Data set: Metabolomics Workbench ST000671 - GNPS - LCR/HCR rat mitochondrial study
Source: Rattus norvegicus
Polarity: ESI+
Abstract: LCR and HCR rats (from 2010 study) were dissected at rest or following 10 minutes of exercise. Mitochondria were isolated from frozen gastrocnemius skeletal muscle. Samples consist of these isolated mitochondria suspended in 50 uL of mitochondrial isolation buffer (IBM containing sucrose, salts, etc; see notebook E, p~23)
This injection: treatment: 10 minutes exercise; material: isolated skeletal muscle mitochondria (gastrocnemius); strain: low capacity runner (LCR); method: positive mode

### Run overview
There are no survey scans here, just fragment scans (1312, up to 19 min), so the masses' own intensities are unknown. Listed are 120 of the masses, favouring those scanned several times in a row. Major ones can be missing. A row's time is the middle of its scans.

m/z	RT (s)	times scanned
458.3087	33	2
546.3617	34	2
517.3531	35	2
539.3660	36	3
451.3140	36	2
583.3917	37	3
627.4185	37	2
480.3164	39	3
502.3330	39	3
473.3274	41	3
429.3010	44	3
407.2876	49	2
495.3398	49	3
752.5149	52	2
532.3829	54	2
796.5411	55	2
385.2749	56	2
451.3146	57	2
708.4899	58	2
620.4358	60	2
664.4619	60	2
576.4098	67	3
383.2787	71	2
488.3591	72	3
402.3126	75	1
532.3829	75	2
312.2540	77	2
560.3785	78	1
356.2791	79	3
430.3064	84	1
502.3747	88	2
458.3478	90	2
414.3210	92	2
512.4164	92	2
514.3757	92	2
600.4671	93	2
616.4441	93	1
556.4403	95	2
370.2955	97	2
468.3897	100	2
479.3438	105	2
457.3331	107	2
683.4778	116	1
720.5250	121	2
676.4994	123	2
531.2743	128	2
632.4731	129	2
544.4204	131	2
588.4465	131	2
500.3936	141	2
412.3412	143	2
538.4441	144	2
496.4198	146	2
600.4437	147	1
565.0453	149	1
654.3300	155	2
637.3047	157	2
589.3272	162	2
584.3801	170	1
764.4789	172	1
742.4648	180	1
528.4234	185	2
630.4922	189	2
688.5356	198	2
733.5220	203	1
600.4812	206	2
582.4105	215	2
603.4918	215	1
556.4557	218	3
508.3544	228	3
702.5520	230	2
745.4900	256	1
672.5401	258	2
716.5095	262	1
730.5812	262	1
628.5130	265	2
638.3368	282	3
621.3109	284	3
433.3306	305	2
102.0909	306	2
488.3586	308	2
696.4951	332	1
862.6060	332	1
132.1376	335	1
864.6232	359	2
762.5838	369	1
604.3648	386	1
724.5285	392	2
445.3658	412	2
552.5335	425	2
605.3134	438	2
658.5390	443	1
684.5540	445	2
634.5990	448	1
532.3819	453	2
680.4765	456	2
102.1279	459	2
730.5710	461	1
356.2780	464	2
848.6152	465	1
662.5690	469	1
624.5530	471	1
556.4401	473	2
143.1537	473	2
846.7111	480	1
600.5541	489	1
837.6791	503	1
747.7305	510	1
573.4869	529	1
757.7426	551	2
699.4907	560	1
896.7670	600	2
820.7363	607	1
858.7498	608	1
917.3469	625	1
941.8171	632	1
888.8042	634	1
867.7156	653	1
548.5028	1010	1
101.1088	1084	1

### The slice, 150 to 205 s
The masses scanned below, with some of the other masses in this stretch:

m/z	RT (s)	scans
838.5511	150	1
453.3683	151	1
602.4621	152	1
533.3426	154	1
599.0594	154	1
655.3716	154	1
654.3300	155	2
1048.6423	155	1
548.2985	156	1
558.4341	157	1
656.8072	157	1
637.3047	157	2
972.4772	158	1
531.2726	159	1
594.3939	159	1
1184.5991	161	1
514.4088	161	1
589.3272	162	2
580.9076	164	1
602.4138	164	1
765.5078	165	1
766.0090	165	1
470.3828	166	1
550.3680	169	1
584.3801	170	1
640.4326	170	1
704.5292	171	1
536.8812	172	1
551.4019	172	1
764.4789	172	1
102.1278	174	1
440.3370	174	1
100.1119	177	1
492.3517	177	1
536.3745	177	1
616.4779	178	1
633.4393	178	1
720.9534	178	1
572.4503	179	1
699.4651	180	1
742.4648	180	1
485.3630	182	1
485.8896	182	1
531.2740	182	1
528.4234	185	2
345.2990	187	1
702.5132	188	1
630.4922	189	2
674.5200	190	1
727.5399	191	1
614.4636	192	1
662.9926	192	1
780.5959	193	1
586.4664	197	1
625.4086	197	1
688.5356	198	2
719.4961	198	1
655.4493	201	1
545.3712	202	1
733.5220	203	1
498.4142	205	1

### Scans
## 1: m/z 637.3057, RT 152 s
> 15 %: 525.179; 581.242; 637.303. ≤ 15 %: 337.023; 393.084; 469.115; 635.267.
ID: Ion formula probably C33H51O8P2+. This ion alone may not settle the call.
Peaks:
469.115 C21H27O8P2+
525.179 C25H35O8P2+
581.242 C29H43O8P2+
637.303 precursor

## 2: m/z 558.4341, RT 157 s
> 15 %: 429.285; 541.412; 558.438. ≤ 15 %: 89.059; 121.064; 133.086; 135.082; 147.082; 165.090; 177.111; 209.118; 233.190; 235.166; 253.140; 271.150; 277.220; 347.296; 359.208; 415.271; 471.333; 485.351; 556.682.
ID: Ion C31H60NO7+, likely [M+NH4]+ of C31H56O7; structure open. Class: Benzene and substituted derivatives.
Peaks:
121.064 C8H9O+
165.090 C10H13O2+
209.118 C12H17O3+
359.208 C18H31O7+
415.271 C22H39O7+
429.285 C23H41O7+
471.333 C26H47O7+
485.351 C27H49O7+
541.412 C31H57O7+
558.438 precursor

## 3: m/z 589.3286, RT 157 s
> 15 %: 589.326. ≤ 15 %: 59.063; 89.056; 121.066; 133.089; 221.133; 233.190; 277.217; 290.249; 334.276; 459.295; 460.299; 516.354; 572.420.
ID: Ion formula probably C35H45N2O6+. This ion alone may not settle the call.

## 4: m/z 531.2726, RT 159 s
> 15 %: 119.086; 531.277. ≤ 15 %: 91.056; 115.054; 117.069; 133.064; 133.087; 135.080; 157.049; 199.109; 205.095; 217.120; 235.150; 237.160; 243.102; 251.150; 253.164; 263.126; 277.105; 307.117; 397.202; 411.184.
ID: Ion formula probably C33H39O6+. This ion alone may not settle the call.
Peaks:
119.086 C9H11+
133.064 C9H9O+
235.150 C18H19+
243.102 C15H15O3+
253.164 C11H25O6+
307.117 C16H19O6+
397.202 C24H29O5+
531.277 precursor

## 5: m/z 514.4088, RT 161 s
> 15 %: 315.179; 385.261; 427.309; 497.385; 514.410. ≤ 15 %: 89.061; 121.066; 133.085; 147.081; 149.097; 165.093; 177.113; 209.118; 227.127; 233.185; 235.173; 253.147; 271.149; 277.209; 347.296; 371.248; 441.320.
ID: Ion C29H56NO6+, likely [M+NH4]+ of C29H52O6; structure open. Class: Benzene and substituted derivatives.
Peaks:
121.066 C8H9O+
209.118 C12H17O3+
227.127 C12H19O4+
315.179 C16H27O6+
385.261 C21H37O6+
427.309 C24H43O6+
441.320 C25H45O6+
497.385 C29H53O6+
514.410 precursor

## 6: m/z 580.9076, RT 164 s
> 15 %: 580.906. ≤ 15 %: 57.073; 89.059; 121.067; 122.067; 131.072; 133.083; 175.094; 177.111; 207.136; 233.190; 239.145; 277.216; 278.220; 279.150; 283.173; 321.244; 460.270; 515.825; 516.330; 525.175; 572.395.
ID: Fragments with one fitting formula: 89.059 C4H9O2+. Often a marker: 89.059 (polyethylene glycol unit); isomers are possible.

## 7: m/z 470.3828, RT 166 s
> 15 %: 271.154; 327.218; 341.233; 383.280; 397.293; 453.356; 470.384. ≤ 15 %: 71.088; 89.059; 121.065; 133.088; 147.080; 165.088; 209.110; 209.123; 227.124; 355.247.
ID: Ion formula probably C27H52NO5+.
Peaks:
121.065 C8H9O+
271.154 C14H23O5+
327.218 C18H31O5+
341.233 C19H33O5+
383.280 C22H39O5+
397.293 C23H41O5+
453.356 C27H49O5+
470.384 precursor

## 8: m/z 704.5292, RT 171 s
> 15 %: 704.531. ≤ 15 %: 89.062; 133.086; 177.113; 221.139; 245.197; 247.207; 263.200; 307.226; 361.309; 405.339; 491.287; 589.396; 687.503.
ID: Ion C38H74NO10+, likely [M+NH4]+ of C38H70O10; structure open. Class: Benzene and substituted derivatives.
Peaks:
247.207 C17H27O+
263.200 C17H27O2+
307.226 C19H31O3+
361.309 C24H41O2+
491.287 C24H43O10+
589.396 C31H57O10+
687.503 C38H71O10+
704.531 precursor

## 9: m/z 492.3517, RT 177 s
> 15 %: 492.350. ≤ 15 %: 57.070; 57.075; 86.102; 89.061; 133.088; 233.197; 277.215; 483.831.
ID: Fragments with one fitting formula: 89.061 C4H9O2+, 57.070 C4H9+. Often a marker: 89.061 (polyethylene glycol unit); isomers are possible.

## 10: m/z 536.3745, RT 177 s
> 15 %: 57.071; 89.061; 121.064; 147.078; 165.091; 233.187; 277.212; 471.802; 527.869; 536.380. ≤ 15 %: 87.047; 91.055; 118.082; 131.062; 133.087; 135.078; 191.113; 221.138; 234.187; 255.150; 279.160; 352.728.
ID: Fragments with one fitting formula: 133.087 C6H13O3+, 91.055 C7H7+. Often a marker: 133.087 (polyethylene glycol unit); isomers are possible.

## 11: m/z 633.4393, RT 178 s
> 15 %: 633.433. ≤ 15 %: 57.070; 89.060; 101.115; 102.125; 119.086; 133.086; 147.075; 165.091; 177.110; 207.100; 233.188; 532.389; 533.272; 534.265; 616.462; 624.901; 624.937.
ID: Fragments with one fitting formula: 119.086 C9H11+, 89.060 C4H9O2+, 57.070 C4H9+. Often a marker: 89.060 (polyethylene glycol unit); isomers are possible.

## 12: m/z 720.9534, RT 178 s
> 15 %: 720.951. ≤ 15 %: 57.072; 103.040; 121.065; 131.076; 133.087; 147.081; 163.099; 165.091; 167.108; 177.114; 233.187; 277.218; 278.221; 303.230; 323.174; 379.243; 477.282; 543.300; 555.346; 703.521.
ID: Fragments with one fitting formula: 167.108 C10H15O2+, 133.087 C6H13O3+, 121.065 C8H9O+, 103.040 C4H7O3+. Often a marker: 133.087 (polyethylene glycol unit); isomers are possible.

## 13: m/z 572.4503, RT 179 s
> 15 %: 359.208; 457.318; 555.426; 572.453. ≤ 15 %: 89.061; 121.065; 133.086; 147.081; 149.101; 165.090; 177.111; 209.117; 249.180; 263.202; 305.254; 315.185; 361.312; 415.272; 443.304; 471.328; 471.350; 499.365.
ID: Ion C32H62NO7+, likely [M+NH4]+ of C32H58O7; structure open. Class: Benzene and substituted derivatives.
Structure candidates for C32H58O7 [M+NH4]+, most likely first:
CCCCCCOCCOCCOCCOCCOCCOCCOc1ccc(C(C)(C)CC(C)(C)C)cc1 (in silico), p=0.18
not listed, p=0.82
Peaks:
121.065 C8H9O+
165.090 C10H13O2+
209.117 C12H17O3+
263.202 C17H27O2+
359.208 C18H31O7+
415.272 C22H39O7+
443.304 C24H43O7+
457.318 C25H45O7+
499.365 C28H51O7+
555.426 C32H59O7+
572.453 precursor

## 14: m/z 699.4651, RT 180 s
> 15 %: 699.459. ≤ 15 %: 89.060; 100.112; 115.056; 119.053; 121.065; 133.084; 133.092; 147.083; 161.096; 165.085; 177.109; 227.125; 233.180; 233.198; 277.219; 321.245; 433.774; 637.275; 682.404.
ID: Fragments with one fitting formula: 100.112 C6H14N+, 89.060 C4H9O2+. Often a marker: 89.060 (polyethylene glycol unit); isomers are possible.

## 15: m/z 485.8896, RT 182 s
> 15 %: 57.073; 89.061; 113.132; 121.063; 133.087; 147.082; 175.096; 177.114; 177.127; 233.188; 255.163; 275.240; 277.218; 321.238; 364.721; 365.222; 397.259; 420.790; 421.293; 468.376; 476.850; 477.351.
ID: Fragments with one fitting formula: 113.132 C8H17+.

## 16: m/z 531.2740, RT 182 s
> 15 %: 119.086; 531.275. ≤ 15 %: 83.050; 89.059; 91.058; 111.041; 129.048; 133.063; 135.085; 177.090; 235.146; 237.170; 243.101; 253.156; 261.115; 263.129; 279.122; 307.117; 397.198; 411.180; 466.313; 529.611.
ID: Fragments with one fitting formula: 119.086 C9H11+. Tentative formulas, best first: C28H44NaO6S+ 0.15.

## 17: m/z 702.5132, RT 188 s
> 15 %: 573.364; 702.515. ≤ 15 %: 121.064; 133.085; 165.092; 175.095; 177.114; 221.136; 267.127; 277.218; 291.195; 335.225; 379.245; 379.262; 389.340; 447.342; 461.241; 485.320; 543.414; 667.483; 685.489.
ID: Mass differences fit NH3 to 685.489.

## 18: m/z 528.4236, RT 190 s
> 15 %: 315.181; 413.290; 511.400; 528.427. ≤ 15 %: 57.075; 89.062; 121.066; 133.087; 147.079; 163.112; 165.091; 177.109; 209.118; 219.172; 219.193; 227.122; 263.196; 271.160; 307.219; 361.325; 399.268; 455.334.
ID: Ion C30H58NO6+, likely [M+NH4]+ of C30H54O6; structure open.
Peaks:
165.091 C10H13O2+
315.181 C16H27O6+
413.290 C23H41O6+
455.334 C26H47O6+
511.400 C30H55O6+
528.427 precursor

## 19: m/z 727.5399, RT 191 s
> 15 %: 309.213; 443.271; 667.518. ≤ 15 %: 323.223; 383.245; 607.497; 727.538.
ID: Mass differences fit C2H4O2 to 667.518. Tentative formulas, best first: C38H81O8P2+ 0.13.

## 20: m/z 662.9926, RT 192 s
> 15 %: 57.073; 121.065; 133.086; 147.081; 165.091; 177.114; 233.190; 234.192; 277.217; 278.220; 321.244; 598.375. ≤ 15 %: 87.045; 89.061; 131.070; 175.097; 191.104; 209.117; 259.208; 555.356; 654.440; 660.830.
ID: Fragments with one fitting formula: 89.061 C4H9O2+, 87.045 C4H7O2+.

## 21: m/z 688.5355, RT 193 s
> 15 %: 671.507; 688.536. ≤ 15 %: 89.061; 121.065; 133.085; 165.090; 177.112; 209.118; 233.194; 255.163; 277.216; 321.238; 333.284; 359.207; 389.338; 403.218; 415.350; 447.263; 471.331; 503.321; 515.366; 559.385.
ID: Ion C38H74NO9+, likely [M+NH4]+ of C38H70O9; structure open. Class: Benzene and substituted derivatives.
Structure candidates for C38H70O9 [M+NH4]+, most likely first:
CC(C)(C)CC(C)(C)c1ccc(OCCOCCOCCOCCOCCOCCOCCOCCO)c(C(C)(C)CC(C)(C)C)c1 (in silico), p=0.20
not listed, p=0.80
Peaks:
121.065 C8H9O+
165.090 C10H13O2+
277.216 C18H29O2+
359.207 C18H31O7+
503.321 C26H47O9+
559.385 C30H55O9+
671.507 C38H71O9+
688.536 precursor

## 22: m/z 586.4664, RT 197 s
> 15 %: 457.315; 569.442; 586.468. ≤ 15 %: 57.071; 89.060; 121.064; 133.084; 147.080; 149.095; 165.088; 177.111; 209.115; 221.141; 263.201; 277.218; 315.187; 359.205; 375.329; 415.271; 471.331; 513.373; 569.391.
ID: Ion C33H64NO7+, likely [M+NH4]+ of C33H60O7; structure open. Class: Benzene and substituted derivatives.
Peaks:
121.064 C8H9O+
263.201 C17H27O2+
277.218 C18H29O2+
359.205 C18H31O7+
415.271 C22H39O7+
457.315 C25H45O7+
471.331 C26H47O7+
569.442 C33H61O7+
586.468 precursor

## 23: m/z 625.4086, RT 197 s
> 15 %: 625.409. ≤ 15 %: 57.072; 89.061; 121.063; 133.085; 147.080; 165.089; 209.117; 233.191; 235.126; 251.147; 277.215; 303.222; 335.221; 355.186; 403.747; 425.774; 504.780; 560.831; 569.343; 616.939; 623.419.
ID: Fragments with one fitting formula: 89.061 C4H9O2+.

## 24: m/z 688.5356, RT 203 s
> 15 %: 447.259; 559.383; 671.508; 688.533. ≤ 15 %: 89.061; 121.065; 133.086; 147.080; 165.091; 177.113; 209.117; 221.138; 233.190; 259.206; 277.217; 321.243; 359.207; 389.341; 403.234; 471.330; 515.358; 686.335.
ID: Ion C38H74NO9+, likely [M+NH4]+ of C38H70O9; structure open. Class: Benzene and substituted derivatives.
Structure candidates for C38H70O9 [M+NH4]+, most likely first:
CC(C)(C)CC(C)(C)c1ccc(OCCOCCOCCOCCOCCOCCOCCOCCO)c(C(C)(C)CC(C)(C)C)c1 (in silico), p=0.20
not listed, p=0.80
Peaks:
165.091 C10H13O2+
209.117 C12H17O3+
277.217 C18H29O2+
321.243 C20H33O3+
447.259 C22H39O9+
559.383 C30H55O9+
671.508 C38H71O9+
688.533 precursor

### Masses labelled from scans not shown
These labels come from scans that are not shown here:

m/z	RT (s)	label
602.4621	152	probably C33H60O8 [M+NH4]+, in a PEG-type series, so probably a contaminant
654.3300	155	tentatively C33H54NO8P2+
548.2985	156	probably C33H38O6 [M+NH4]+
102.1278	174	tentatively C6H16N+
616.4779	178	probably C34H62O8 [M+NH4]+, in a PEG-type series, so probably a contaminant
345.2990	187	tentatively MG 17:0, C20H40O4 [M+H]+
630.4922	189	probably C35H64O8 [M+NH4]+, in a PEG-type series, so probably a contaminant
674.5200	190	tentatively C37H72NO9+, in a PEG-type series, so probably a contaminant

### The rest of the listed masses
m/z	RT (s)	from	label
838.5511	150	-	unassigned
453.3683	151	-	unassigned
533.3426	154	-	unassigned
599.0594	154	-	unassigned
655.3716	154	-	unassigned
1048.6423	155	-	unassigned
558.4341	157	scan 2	probably C31H56O7 [M+NH4]+, in a PEG-type series, so probably a contaminant
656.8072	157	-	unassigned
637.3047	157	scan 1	tentatively C33H51O8P2+
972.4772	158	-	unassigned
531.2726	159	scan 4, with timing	probably [M+H]+ of the molecule that gives 548.2985 (C33H38O6)
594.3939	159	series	probably a PEG-type polymer or detergent, in a series 44.026 Da apart in neutral mass
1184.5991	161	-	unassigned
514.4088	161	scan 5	probably C29H52O6 [M+NH4]+, in a PEG-type series, so probably a contaminant
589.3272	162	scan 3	tentatively C35H45N2O6+
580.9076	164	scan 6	unassigned
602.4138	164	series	probably a PEG-type polymer or detergent, in a series 44.026 Da apart in neutral mass
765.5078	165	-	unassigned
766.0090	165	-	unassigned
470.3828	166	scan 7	tentatively C27H52NO5+, in a PEG-type series, so probably a contaminant
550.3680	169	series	probably a PEG-type polymer or detergent, in a series 44.026 Da apart in neutral mass
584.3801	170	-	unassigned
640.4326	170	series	probably a PEG-type polymer or detergent, in a series 44.026 Da apart in neutral mass
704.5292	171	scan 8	probably C38H70O10 [M+NH4]+, in a PEG-type series, so probably a contaminant
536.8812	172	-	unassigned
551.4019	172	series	probably a PEG-type polymer or detergent, in a series 44.026 Da apart in neutral mass
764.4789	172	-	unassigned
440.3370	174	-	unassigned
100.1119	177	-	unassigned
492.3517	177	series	probably a PEG-type polymer or detergent, in a series 44.026 Da apart in neutral mass
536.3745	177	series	probably a PEG-type polymer or detergent, in a series 44.026 Da apart in neutral mass
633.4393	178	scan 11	unassigned
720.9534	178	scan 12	unassigned
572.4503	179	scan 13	probably C32H58O7 [M+NH4]+, in a PEG-type series, so probably a contaminant
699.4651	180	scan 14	unassigned
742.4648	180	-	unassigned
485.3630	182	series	probably a PEG-type polymer or detergent, in a series 44.026 Da apart in neutral mass
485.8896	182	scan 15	unassigned
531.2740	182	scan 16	unassigned
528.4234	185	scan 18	probably C30H54O6 [M+NH4]+, in a PEG-type series, so probably a contaminant
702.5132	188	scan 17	unassigned
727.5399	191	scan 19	unassigned
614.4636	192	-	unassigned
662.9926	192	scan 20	unassigned
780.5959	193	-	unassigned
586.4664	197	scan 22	probably C33H60O7 [M+NH4]+, in a PEG-type series, so probably a contaminant
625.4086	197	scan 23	unassigned
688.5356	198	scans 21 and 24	probably C38H70O9 [M+NH4]+, in a PEG-type series, so probably a contaminant
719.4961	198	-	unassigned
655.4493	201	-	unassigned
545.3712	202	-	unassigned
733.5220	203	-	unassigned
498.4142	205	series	probably a PEG-type polymer or detergent, in a series 44.026 Da apart in neutral mass

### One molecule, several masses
- At 156 s, 2 masses probably come from one molecule, C33H38O6: 548.2985 [M+NH4]+ and 531.2726 [M+H]+.